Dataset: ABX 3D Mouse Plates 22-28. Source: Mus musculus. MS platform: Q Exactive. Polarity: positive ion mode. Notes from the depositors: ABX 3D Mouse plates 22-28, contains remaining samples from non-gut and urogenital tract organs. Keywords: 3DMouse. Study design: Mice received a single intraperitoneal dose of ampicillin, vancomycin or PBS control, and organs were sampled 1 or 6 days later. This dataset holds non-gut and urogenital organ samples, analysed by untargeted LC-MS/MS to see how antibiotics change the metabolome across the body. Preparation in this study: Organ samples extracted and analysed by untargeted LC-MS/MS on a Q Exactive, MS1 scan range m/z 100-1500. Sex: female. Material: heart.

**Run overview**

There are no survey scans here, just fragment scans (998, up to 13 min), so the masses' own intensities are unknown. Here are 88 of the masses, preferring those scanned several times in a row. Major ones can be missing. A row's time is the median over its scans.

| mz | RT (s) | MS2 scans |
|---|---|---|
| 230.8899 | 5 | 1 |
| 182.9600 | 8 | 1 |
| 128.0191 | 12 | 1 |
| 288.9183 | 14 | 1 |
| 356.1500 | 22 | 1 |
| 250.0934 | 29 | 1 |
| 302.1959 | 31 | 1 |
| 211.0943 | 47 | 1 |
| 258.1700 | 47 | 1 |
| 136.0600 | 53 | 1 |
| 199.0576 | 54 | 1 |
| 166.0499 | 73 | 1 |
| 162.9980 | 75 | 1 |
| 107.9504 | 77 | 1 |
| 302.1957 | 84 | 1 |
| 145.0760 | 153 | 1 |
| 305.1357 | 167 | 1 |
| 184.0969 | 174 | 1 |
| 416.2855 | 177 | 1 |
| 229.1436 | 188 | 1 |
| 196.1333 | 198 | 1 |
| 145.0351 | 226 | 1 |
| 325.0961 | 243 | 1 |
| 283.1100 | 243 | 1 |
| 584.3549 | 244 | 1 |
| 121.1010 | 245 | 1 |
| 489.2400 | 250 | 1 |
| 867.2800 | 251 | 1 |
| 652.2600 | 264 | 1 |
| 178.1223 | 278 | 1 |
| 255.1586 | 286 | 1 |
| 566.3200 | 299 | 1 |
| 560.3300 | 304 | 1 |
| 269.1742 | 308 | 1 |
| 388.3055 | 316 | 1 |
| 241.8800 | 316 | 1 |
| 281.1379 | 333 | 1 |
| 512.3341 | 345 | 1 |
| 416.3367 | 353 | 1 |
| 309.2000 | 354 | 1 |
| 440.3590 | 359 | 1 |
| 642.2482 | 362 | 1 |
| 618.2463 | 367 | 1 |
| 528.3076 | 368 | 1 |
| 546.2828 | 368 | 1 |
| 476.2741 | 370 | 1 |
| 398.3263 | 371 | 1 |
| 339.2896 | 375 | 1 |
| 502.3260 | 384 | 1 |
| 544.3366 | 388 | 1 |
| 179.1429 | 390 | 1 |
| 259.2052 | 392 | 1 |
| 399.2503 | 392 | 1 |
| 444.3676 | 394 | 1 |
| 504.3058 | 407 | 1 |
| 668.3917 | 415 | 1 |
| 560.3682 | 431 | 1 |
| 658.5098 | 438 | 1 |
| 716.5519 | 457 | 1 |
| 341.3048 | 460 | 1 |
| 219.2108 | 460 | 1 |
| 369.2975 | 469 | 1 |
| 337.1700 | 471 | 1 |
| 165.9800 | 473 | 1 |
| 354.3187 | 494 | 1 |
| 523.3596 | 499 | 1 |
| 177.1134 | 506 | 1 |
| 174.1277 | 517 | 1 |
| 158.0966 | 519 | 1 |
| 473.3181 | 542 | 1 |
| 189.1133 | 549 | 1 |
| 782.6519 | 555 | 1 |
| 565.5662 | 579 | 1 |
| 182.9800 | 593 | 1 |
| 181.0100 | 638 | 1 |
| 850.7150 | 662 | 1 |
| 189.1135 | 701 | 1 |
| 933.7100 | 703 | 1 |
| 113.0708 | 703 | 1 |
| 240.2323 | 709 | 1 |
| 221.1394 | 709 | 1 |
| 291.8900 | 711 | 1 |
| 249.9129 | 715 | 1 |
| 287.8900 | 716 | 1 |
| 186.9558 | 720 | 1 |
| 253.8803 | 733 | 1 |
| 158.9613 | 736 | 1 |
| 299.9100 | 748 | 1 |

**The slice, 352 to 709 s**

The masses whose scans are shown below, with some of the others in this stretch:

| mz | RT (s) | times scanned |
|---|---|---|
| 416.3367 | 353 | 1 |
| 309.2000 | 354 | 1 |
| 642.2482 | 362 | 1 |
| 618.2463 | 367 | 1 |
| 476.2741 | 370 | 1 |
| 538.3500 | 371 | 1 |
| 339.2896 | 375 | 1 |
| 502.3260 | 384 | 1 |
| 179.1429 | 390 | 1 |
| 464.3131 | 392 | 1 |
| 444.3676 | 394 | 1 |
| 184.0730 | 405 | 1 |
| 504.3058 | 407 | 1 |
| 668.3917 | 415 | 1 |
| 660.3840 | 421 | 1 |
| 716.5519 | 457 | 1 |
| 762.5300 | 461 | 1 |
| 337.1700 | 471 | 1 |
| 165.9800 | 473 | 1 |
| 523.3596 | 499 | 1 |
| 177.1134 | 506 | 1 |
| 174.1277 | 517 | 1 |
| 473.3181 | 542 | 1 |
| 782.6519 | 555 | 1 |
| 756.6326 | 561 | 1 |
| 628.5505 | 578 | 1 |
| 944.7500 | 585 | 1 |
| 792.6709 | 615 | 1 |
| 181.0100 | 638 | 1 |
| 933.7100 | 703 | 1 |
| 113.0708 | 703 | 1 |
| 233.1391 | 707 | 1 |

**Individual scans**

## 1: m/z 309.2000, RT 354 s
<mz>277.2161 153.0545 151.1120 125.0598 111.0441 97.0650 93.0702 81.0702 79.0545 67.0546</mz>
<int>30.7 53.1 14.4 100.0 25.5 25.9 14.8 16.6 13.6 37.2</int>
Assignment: By mass alone: 151.1120 C10H15O+, 97.0650 C6H9O+, 93.0702 C7H9+, 81.0702 C6H9+, 79.0545 C6H7+, 67.0546 C5H7+. No confident formula. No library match.

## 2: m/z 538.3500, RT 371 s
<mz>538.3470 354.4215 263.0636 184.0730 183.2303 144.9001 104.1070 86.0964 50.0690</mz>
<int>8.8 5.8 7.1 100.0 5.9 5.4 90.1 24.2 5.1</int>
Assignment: Probably LPC 18:1;O, C26H52NO8P, as [M+H]+. (p = 0.90).
Peak formulas, by exact mass: 538.3470 C26H53NO8P+ (precursor); 184.0730 C5H15NO4P+; 104.1070 C5H14NO+; 86.0964 C5H12N+

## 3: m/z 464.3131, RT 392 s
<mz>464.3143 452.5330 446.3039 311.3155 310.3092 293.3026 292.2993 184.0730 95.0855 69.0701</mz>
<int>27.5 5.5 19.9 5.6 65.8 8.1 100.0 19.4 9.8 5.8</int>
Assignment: Lipid LPE O-18:2 (C23H46NO6P, [M+H]+); chains and positions are not fixed. (p = 0.94).
Peak formulas, by exact mass: 464.3143 C23H47NO6P+ (precursor); 446.3039 C23H45NO5P+ loss of H2O; 310.3092 C20H40NO+; 292.2993 C20H38N+; 184.0730 C5H15NO4P+; 95.0855 C7H11+; 69.0701 C5H9+

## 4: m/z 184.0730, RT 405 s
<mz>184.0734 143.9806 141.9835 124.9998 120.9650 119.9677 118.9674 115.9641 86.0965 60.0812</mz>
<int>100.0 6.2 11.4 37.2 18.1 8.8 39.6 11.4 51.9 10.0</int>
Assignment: Likely Phosphocholine, C[N+](C)(C)CCOP(=O)([O-])O (C5H15NO4P, [M]+).

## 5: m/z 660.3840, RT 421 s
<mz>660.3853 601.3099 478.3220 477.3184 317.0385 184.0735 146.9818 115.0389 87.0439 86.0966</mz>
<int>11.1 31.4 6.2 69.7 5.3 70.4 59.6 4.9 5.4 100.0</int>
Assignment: Ion formula probably C31H60NNaO10P+. (p = 0.65).
Peak formulas, by exact mass: 660.3853 C31H60NNaO10P+ (precursor); 601.3099 C28H51NaO10P+ loss of C3H9N; 477.3184 C26H46NaO6+; 146.9818 C2H5NaO4P+; 115.0389 C5H7O3+; 87.0439 C4H7O2+; 86.0966 C5H12N+

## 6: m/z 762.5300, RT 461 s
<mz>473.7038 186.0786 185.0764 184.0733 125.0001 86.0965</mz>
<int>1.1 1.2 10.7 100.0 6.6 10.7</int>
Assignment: C40H77NO10P+; most likely C40H76NO10P as [M+H]+. No structure assigned. (p = 0.99).
Peak formulas, by exact mass: 184.0733 C5H15NO4P+; 125.0001 C2H6O4P+; 86.0965 C5H12N+

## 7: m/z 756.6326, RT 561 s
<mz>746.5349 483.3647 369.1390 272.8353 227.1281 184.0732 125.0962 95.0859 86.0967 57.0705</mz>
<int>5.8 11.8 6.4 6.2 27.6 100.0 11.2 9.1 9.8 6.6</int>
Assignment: By mass alone: 125.0962 C8H13O+, 95.0859 C7H11+, 86.0967 C5H12N+, 57.0705 C4H9+. No confident formula. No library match.

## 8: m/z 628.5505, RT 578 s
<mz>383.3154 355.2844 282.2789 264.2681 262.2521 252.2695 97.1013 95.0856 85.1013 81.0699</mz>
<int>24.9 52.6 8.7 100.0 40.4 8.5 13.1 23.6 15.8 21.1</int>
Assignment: The ion is C37H74NO6+. (p = 0.94). Class: Glycerolipids.
Peak formulas, by exact mass: 383.3154 C23H43O4+; 355.2844 C21H39O4+; 282.2789 C18H36NO+; 264.2681 C18H34N+; 262.2521 C18H32N+; 252.2695 C17H34N+; 97.1013 C7H13+; 95.0856 C7H11+; 85.1013 C6H13+; 81.0699 C6H9+

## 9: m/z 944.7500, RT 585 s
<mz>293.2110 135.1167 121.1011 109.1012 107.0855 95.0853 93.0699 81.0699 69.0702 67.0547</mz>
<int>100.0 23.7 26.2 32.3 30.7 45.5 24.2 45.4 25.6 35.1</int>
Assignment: By mass alone: 135.1167 C10H15+, 121.1011 C9H13+, 109.1012 C8H13+, 107.0855 C8H11+, 95.0853 C7H11+, 93.0699 C7H9+, 81.0699 C6H9+, 69.0702 C5H9+, 67.0547 C5H7+. No confident formula. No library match.

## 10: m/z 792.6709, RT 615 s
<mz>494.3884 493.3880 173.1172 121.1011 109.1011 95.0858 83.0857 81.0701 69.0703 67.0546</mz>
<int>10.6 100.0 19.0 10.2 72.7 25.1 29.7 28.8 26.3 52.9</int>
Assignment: Ion formula probably C48H90NO7+.
Peak formulas, by exact mass: 493.3880 C30H53O5+; 173.1172 C9H17O3+; 121.1011 C9H13+; 109.1011 C8H13+; 95.0858 C7H11+; 83.0857 C6H11+; 81.0701 C6H9+; 69.0703 C5H9+; 67.0546 C5H7+

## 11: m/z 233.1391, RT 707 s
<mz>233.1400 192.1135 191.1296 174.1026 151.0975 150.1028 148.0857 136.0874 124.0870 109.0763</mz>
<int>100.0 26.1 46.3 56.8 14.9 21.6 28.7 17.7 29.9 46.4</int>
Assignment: Ion formula probably C12H17N4O+. (p = 0.78).
Peak formulas, by exact mass: 233.1400 C12H17N4O+ (precursor); 192.1135 C10H14N3O+ loss of C2H3N; 191.1296 C10H15N4+ loss of C2H2O; 174.1026 C10H12N3+ loss of C2H5NO; 151.0975 C7H11N4+ loss of C5H6O; 150.1028 C8H12N3+ loss of C4H5NO; 136.0874 C7H10N3+ loss of C5H7NO; 124.0870 C6H10N3+; 109.0763 C6H9N2+

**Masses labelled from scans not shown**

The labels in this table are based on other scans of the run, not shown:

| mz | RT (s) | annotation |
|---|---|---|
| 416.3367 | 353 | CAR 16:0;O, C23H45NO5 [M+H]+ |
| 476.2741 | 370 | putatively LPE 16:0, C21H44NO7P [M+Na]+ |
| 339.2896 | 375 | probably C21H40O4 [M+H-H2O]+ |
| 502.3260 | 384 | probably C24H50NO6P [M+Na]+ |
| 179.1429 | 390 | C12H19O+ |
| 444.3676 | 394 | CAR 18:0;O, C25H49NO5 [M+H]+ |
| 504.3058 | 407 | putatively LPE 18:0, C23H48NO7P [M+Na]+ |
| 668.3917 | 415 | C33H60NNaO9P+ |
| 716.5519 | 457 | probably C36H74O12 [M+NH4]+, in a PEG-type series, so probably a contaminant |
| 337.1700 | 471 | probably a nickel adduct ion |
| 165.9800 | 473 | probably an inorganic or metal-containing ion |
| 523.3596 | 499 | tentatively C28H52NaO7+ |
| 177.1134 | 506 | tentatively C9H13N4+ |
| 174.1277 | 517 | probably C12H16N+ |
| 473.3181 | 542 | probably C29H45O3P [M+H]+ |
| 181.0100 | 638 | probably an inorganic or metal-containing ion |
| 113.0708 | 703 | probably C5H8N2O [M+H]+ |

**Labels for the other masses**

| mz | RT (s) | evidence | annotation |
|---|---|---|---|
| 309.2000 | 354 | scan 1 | unknown |
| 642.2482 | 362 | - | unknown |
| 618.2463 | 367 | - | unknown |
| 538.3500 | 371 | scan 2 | likely LPC 18:1;O, C26H52NO8P [M+H]+ |
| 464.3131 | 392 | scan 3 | LPE O-18:2, C23H46NO6P [M+H]+ |
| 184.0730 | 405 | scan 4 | likely Phosphocholine, C5H15NO4P [M]+ |
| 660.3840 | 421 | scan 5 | tentatively C31H60NNaO10P+ |
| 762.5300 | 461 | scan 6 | probably C40H76NO10P [M+H]+ |
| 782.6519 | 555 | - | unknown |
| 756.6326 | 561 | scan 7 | unknown |
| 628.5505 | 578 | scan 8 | C37H74NO6+ |
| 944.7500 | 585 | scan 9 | unknown |
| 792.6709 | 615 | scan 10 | tentatively C48H90NO7+ |
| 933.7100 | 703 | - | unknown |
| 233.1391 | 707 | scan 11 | tentatively C12H17N4O+ |